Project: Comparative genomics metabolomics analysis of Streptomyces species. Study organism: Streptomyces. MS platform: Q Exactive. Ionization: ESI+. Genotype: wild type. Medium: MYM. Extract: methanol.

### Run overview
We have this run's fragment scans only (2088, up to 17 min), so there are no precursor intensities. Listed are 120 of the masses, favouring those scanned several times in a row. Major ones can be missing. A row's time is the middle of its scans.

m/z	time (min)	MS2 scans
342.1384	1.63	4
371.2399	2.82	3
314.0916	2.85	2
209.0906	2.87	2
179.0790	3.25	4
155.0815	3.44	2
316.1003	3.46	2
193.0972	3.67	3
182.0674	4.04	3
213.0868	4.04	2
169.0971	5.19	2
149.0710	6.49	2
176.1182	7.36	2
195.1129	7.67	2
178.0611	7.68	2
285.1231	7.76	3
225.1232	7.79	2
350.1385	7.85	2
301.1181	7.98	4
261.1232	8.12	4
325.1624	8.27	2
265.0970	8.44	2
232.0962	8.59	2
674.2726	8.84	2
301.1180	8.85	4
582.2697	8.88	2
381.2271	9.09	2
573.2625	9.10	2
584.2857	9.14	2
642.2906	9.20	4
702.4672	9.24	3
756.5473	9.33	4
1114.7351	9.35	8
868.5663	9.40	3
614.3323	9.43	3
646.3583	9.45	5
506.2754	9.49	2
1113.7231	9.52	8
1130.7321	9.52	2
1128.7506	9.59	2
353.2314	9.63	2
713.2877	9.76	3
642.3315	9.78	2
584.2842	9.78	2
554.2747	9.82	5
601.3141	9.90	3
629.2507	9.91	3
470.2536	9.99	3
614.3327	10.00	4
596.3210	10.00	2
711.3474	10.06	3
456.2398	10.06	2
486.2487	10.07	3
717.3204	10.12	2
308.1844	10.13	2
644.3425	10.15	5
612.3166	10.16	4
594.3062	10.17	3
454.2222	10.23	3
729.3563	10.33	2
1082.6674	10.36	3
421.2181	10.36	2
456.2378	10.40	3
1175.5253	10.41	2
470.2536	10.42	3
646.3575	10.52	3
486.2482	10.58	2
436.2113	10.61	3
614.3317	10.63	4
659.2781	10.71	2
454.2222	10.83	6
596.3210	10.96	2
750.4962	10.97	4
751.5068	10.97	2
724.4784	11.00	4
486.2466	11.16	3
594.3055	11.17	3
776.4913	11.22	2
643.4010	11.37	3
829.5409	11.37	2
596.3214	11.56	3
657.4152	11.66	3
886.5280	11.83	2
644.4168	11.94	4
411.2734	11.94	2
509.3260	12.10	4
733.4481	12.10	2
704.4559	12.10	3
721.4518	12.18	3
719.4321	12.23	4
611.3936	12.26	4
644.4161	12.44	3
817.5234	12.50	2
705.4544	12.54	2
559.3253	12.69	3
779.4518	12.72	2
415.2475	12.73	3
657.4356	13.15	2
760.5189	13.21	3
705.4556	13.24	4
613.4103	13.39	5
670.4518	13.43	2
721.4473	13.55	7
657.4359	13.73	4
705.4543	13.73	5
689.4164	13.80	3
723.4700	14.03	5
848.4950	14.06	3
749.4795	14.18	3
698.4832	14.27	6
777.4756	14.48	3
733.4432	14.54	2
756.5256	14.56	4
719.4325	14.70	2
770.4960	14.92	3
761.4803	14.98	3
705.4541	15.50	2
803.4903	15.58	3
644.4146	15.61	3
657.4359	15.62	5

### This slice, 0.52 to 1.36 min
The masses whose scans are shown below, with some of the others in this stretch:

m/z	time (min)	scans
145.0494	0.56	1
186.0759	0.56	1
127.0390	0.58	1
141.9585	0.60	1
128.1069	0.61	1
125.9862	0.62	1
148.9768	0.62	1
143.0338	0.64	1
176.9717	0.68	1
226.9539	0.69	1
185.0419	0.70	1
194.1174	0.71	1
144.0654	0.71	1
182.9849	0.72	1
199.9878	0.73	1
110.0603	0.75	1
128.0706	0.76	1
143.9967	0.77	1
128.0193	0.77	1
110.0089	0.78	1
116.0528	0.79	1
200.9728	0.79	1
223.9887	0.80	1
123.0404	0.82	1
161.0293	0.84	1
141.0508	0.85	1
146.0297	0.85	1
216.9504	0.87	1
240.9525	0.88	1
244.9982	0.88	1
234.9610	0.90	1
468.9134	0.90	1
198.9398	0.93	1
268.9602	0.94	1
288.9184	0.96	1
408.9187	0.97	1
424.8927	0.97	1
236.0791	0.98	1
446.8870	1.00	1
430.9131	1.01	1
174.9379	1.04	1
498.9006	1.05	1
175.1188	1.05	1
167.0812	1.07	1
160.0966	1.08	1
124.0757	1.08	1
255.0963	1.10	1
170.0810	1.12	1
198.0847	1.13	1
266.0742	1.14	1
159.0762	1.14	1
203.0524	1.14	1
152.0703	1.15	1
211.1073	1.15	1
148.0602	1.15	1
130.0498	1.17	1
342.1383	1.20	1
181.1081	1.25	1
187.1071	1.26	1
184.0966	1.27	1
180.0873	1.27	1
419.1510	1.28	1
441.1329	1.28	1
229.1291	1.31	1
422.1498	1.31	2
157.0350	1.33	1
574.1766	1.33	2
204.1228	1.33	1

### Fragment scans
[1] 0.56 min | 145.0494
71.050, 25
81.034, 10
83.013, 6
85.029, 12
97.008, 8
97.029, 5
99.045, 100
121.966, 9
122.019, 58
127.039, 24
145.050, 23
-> Ion formula C6H9O4+; adduct and structure open. Estimated probability 1.00.
Peak assignments: 145.050 C6H9O4+ (precursor); 127.039 C6H7O3+; 99.045 C5H7O2+; 97.029 C5H5O2+; 85.029 C4H5O2+; 83.013 C4H3O2+; 81.034 C5H5O+; 71.050 C4H7O+

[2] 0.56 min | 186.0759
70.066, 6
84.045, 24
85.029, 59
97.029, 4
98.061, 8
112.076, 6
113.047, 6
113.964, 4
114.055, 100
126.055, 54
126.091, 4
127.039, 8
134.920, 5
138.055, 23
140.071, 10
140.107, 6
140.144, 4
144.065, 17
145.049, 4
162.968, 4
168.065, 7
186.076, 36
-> Ion formula C8H12NO4+; adduct and structure open. Estimated probability 1.00.
Peak assignments: 186.076 C8H12NO4+ (precursor); 168.065 C8H10NO3+; 144.065 C6H10NO3+; 140.071 C7H10NO2+; 138.055 C7H8NO2+; 127.039 C6H7O3+; 126.055 C6H8NO2+; 114.055 C5H8NO2+; 112.076 C6H10NO+; 98.061 C5H8NO+; 97.029 C5H5O2+; 85.029 C4H5O2+; 84.045 C4H6NO+; 70.066 C4H8N+

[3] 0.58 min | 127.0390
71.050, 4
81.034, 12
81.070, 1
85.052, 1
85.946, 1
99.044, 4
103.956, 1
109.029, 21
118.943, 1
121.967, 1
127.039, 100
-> Ion formula C6H7O3+; adduct and structure open. Estimated probability 1.00.
Peak assignments: 127.039 C6H7O3+ (precursor); 109.029 C6H5O2+; 99.044 C5H7O2+; 81.034 C5H5O+; 71.050 C4H7O+

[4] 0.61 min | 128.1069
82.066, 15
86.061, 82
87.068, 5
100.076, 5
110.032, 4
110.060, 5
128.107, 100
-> Ion formula C7H14NO+; adduct and structure open. Estimated probability 1.00.
Peak assignments: 128.107 C7H14NO+ (precursor); 100.076 C5H10NO+; 86.061 C4H8NO+; 82.066 C5H8N+

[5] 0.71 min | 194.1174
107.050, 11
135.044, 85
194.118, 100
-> Ion formula C11H16NO2+; adduct and structure open. Estimated probability 1.00.
Peak assignments: 194.118 C11H16NO2+ (precursor); 135.044 C8H7O2+; 107.050 C7H7O+

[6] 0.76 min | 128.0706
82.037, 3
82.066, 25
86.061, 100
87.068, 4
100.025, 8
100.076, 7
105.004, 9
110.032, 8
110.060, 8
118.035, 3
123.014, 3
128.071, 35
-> Ion formula C6H10NO2+; adduct and structure open. Estimated probability 0.99.
Peak assignments: 128.071 C6H10NO2+ (precursor); 110.060 C6H8NO+; 100.076 C5H10NO+; 86.061 C4H8NO+; 82.066 C5H8N+

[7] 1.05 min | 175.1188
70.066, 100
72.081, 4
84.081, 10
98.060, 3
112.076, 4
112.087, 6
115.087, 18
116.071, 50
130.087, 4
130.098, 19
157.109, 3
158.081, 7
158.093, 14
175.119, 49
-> Formula C6H14N4O2, ion [M+H]+. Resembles Arginine (N=C(N)NCCCC(N)C(=O)O) but not peak for peak; possibly an isomer.
Peak assignments: 175.119 C6H15N4O2+ (precursor); 158.093 C6H12N3O2+; 157.109 C6H13N4O+; 130.098 C5H12N3O+; 116.071 C5H10NO2+; 115.087 C5H11N2O+; 112.087 C5H10N3+; 98.060 C5H8NO+; 72.081 C4H10N+; 70.066 C4H8N+

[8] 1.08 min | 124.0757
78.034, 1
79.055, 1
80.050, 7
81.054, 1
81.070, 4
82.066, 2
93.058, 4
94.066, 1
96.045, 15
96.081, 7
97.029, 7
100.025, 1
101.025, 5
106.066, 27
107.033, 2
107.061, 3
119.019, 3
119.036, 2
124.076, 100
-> Ion formula C7H10NO+; adduct and structure open. Estimated probability 1.00.
Peak assignments: 124.076 C7H10NO+ (precursor); 106.066 C7H8N+; 96.081 C6H10N+; 96.045 C5H6NO+; 94.066 C6H8N+; 93.058 C6H7N+•; 82.066 C5H8N+; 81.070 C6H9+; 80.050 C5H6N+; 78.034 C5H4N+

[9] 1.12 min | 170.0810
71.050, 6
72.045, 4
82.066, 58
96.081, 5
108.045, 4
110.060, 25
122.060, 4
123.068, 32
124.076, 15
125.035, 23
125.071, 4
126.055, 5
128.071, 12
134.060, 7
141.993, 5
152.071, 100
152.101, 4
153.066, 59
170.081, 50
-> C8H12NO3+; most likely C8H11NO3 as [M+H]+. No structure assigned. Estimated probability 0.78.
Peak assignments: 170.081 C8H12NO3+ (precursor); 152.071 C8H10NO2+; 134.060 C8H8NO+; 128.071 C6H10NO2+; 126.055 C6H8NO2+; 124.076 C7H10NO+; 123.068 C7H9NO+•; 122.060 C7H8NO+; 110.060 C6H8NO+; 108.045 C6H6NO+; 96.081 C6H10N+; 82.066 C5H8N+; 72.045 C3H6NO+; 71.050 C4H7O+

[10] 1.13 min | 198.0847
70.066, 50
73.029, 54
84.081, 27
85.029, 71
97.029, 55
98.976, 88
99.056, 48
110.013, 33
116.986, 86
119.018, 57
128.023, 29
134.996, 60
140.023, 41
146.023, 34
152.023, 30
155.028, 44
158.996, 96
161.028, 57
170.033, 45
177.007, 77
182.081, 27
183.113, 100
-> Ion formula C6H13N3NaO3+; adduct and structure open. Another ion of the same compound would help confirm this. Some main peaks are unassigned, so the spectrum may be mixed.

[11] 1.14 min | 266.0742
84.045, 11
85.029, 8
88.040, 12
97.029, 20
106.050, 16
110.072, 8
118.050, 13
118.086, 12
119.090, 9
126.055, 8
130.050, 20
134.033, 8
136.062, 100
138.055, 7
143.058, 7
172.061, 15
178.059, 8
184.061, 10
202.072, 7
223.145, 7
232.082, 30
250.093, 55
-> Low-mass fragments fit 138.055 C7H8NO2+, 136.062 C5H6N5+, 130.050 C5H8NO3+, 126.055 C6H8NO2+, 118.086 C5H12NO2+, 118.050 C4H8NO3+, 106.050 C3H8NO3+, 97.029 C5H5O2+, 88.040 C3H6NO2+, 84.045 C4H6NO+. Often a marker: 136.062 (protonated adenine); isomers are possible.

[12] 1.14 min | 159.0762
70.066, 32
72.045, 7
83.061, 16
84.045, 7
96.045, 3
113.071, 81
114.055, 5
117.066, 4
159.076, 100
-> Formula C6H10N2O3, ion [M+H]+. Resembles 5-hydroxyectoine (CC1=NC(C(=O)O)C(O)CN1) but not peak for peak; possibly an isomer.
Peak assignments: 159.076 C6H11N2O3+ (precursor); 117.066 C4H9N2O2+; 113.071 C5H9N2O+; 96.045 C5H6NO+; 84.045 C4H6NO+; 83.061 C4H7N2+; 72.045 C3H6NO+

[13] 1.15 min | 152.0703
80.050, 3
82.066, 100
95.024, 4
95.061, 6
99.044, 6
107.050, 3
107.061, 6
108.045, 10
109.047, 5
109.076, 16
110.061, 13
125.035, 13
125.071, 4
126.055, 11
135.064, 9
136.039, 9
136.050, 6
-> Best ion formula, uncertain: C8H10NO2+. Estimated probability 0.53.
Peak assignments: 136.039 C7H6NO2+; 126.055 C6H8NO2+; 110.061 C6H8NO+; 108.045 C6H6NO+; 99.044 C5H7O2+; 82.066 C5H8N+

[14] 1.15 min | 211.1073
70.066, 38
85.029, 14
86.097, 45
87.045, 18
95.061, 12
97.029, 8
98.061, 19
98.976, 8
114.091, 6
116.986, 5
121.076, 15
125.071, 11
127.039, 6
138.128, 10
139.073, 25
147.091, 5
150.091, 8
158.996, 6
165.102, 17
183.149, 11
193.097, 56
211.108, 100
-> C10H15N2O3+; most likely C10H14N2O3 as [M+H]+. No structure assigned. A better scan would help confirm this. Estimated probability 0.84.
Ranked candidates for C10H14N2O3 [M+H]+: 0.28 Cyclic-Pro-hyp, O=C1C2CC(O)CN2C(=O)C2CCCN12; 0.72 none of these
Peak assignments: 211.108 C10H15N2O3+ (precursor); 193.097 C10H13N2O2+; 165.102 C9H13N2O+; 150.091 C9H12NO+; 147.091 C9H11N2+; 127.039 C6H7O3+; 125.071 C6H9N2O+; 121.076 C7H9N2+; 114.091 C6H12NO+; 98.061 C5H8NO+; 97.029 C5H5O2+; 95.061 C5H7N2+; 87.045 C4H7O2+; 86.097 C5H12N+; 85.029 C4H5O2+; 70.066 C4H8N+

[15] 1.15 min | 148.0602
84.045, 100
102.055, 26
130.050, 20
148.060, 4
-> Best structure, with high confidence: glutamic acid, NC(CCC(=O)O)C(=O)O (C5H9NO4, [M+H]+). Estimated probability 0.94.
Ranked candidates for C5H9NO4 [M+H]+: 0.94 glutamic acid, NC(CCC(=O)O)C(=O)O; 0.06 none of these
Peak assignments: 148.060 C5H10NO4+ (precursor); 130.050 C5H8NO3+; 102.055 C4H8NO2+; 84.045 C4H6NO+

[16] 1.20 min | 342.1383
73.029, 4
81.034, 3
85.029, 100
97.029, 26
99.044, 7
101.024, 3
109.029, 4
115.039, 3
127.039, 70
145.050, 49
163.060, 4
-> C12H24NO10+; most likely C12H20O10 as [M+NH4]+. No structure assigned. Estimated probability 1.00.
Ranked candidates for C12H20O10 [M+NH4]+: 0.11 bis-fructose 2',1:2,1'-dianhydride, OCC1OC2(COC3(CO2)OC(CO)C(O)C3O)C(O)C1O; 0.10 OCC1OC(O)C(O)C(O)C1OC1OC2COC(C2O)C1O; 0.10 OCC1OC2OCC3(OCC(O)C(O)C3O)OC2C(O)C1O; 0.10 OCC1OC2OC3C(OC(CO)C(O)C3O)OC2C(O)C1O; 0.09 OCC1OC2OCC3(OC(CO)C(O)C3O)OC2C(O)C1O; 0.50 none of these
Peak assignments: 163.060 C6H11O5+; 145.050 C6H9O4+; 127.039 C6H7O3+; 109.029 C6H5O2+; 99.044 C5H7O2+; 97.029 C5H5O2+; 85.029 C4H5O2+

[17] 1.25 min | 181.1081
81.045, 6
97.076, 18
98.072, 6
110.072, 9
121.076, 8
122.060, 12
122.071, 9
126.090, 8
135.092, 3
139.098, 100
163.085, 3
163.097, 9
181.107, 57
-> Ion formula C8H13N4O+; adduct and structure open. Estimated probability 1.00.
Peak assignments: 181.107 C8H13N4O+ (precursor); 139.098 C6H11N4+; 122.071 C6H8N3+; 122.060 C7H8NO+; 121.076 C7H9N2+; 110.072 C5H8N3+; 98.072 C4H8N3+; 97.076 C5H9N2+; 81.045 C4H5N2+

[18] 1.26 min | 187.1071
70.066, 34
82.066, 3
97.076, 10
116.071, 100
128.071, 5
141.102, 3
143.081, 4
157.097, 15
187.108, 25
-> Likely Alanyl-proline, CC(N)C(=O)N1CCCC1C(=O)O or a close isomer (C8H14N2O3, [M+H]+). Estimated probability 0.72.
Peak assignments: 187.108 C8H15N2O3+ (precursor); 157.097 C7H13N2O2+; 143.081 C6H11N2O2+; 128.071 C6H10NO2+; 116.071 C5H10NO2+; 97.076 C5H9N2+; 70.066 C4H8N+

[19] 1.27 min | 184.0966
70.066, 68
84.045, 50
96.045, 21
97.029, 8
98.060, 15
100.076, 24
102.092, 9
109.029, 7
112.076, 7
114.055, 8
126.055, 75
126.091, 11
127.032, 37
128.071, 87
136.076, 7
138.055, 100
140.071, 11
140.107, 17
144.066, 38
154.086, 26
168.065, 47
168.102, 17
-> Ion formula C9H14NO3+; adduct and structure open. Estimated probability 0.99.
Peak assignments: 168.065 C8H10NO3+; 154.086 C8H12NO2+; 144.066 C6H10NO3+; 140.107 C8H14NO+; 140.071 C7H10NO2+; 138.055 C7H8NO2+; 136.076 C8H10NO+; 128.071 C6H10NO2+; 126.091 C7H12NO+; 126.055 C6H8NO2+; 114.055 C5H8NO2+; 112.076 C6H10NO+; 109.029 C6H5O2+; 102.092 C5H12NO+; 100.076 C5H10NO+; 98.060 C5H8NO+; 97.029 C5H5O2+; 96.045 C5H6NO+; 84.045 C4H6NO+; 70.066 C4H8N+

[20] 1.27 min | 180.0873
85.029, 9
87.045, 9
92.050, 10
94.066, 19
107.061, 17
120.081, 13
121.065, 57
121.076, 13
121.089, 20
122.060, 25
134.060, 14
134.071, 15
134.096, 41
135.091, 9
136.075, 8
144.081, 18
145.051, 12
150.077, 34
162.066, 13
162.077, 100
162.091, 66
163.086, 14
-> Neutral losses: H2O to 162.077, CH2O to 150.077, H2O + NH3 to 145.051. Low-mass fragments fit 162.077 C6H12NO4+, 150.077 C6H8N5+, 134.096 C9H12N+, 121.065 C8H9O+, 107.061 C6H7N2+, 87.045 C4H7O2+.

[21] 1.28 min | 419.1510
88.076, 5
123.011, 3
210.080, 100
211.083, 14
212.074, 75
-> Ion formula C14H31N2O8S2+; adduct and structure open. Estimated probability 0.97. Likely class: Oxazinanes.
Peak assignments: 212.074 C10H14NO2S+; 210.080 C7H16NO4S+; 88.076 C4H10NO+

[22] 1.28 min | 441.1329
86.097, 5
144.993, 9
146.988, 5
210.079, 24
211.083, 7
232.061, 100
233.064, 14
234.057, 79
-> Best ion formula, uncertain: C14H30N2NaO8S2+. Estimated probability 0.86.
Peak assignments: 210.079 C7H16NO4S+; 144.993 C3H6NaO3S+; 86.097 C5H12N+

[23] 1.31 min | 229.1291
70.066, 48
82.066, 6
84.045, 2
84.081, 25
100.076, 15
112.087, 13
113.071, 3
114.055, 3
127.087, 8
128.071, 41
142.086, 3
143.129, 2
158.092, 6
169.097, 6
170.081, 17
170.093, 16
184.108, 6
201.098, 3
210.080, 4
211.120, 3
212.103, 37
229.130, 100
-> C9H17N4O3+; most likely C9H16N4O3 as [M+H]+. No structure assigned. Estimated probability 0.77.
Peak assignments: 229.130 C9H17N4O3+ (precursor); 212.103 C9H14N3O3+; 211.120 C9H15N4O2+; 201.098 C7H13N4O3+; 184.108 C8H14N3O2+; 170.093 C7H12N3O2+; 170.081 C8H12NO3+; 169.097 C8H13N2O2+; 158.092 C6H12N3O2+; 143.129 C6H15N4+; 142.086 C7H12NO2+; 128.071 C6H10NO2+; 127.087 C6H11N2O+; 114.055 C5H8NO2+; 113.071 C5H9N2O+; 112.087 C5H10N3+; 100.076 C5H10NO+; 84.081 C5H10N+; 84.045 C4H6NO+; 82.066 C5H8N+; 70.066 C4H8N+

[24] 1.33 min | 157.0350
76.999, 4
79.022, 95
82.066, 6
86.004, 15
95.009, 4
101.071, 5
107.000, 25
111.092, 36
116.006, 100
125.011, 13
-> Best ion formula, uncertain: C4H13O2S2+. This spectrum alone may not be enough to confirm it. Some main peaks are unassigned, so the spectrum may be mixed.

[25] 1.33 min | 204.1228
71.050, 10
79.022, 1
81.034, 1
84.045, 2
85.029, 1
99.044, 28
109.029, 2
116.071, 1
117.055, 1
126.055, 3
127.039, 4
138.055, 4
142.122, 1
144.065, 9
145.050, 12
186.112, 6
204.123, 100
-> Ion formula C9H18NO4+; adduct and structure open. Estimated probability 1.00.
Peak assignments: 204.123 C9H18NO4+ (precursor); 186.112 C9H16NO3+; 145.050 C6H9O4+; 144.065 C6H10NO3+; 138.055 C7H8NO2+; 127.039 C6H7O3+; 126.055 C6H8NO2+; 117.055 C5H9O3+; 116.071 C5H10NO2+; 109.029 C6H5O2+; 99.044 C5H7O2+; 84.045 C4H6NO+; 71.050 C4H7O+

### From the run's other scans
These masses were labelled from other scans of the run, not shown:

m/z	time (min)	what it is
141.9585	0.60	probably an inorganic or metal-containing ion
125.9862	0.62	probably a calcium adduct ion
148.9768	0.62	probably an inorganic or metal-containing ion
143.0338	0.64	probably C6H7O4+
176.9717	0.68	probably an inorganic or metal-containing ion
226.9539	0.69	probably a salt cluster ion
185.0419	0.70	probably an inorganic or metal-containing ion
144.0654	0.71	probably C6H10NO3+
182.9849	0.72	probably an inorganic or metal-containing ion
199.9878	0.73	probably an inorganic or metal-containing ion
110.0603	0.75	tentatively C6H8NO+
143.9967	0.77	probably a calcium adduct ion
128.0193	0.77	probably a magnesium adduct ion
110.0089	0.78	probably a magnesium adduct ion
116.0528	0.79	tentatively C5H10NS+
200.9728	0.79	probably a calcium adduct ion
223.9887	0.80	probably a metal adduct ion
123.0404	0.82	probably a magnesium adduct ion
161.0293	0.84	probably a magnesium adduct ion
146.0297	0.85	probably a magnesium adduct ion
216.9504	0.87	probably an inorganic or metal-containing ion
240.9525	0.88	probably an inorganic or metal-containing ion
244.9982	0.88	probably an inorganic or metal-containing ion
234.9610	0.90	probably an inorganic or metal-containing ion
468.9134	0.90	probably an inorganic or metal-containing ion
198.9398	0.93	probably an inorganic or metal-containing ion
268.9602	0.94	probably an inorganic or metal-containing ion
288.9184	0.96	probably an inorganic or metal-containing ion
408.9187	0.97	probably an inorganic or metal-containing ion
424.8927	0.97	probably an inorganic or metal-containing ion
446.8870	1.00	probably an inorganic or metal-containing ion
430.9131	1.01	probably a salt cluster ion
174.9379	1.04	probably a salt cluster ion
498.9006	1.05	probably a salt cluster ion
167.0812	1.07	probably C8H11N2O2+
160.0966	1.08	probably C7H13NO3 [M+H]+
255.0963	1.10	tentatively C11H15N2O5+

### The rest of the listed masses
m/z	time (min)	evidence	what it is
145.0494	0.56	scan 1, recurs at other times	C6H9O4+ (perhaps background, or a peak's tail)
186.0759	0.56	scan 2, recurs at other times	C8H12NO4+ (perhaps background, or a peak's tail)
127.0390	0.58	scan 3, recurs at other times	C6H7O3+ (perhaps background, or a peak's tail)
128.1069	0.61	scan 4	C7H14NO+
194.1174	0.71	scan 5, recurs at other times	C11H16NO2+ (perhaps background, or a peak's tail)
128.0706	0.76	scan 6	C6H10NO2+
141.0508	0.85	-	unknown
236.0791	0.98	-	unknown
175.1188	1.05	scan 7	tentatively Arginine or an isomer, C6H14N4O2 [M+H]+
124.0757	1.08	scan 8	C7H10NO+
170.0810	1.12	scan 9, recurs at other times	probably C8H11NO3 [M+H]+ (perhaps background, or a peak's tail)
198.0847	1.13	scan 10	probably C6H13N3NaO3+ (the spectrum may be mixed)
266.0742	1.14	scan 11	unknown
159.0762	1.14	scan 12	tentatively 5-hydroxyectoine or an isomer, C6H10N2O3 [M+H]+
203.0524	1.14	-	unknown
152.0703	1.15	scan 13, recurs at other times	tentatively C8H10NO2+ (perhaps background, or a peak's tail)
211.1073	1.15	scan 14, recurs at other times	probably C10H14N2O3 [M+H]+ (perhaps background, or a peak's tail)
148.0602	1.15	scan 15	glutamic acid, C5H9NO4 [M+H]+
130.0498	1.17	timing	probably [M+H-H2O]+ of the molecule that gives 148.0602 (glutamic acid)
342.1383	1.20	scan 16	probably C12H20O10 [M+NH4]+
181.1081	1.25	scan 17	C8H13N4O+
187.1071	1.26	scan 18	likely Alanyl-proline or an isomer, C8H14N2O3 [M+H]+
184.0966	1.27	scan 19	C9H14NO3+
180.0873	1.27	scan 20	unknown
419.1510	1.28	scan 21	C14H31N2O8S2+
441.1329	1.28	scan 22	tentatively C14H30N2NaO8S2+
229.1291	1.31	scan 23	probably C9H16N4O3 [M+H]+
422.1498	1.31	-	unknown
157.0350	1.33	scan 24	tentatively C4H13O2S2+ (the spectrum may be mixed)
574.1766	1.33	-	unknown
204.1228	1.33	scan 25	C9H18NO4+

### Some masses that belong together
- At 1.15 min, 2 masses probably come from one molecule, glutamic acid (C5H9NO4): 148.0602 [M+H]+ and 130.0498 [M+H-H2O]+.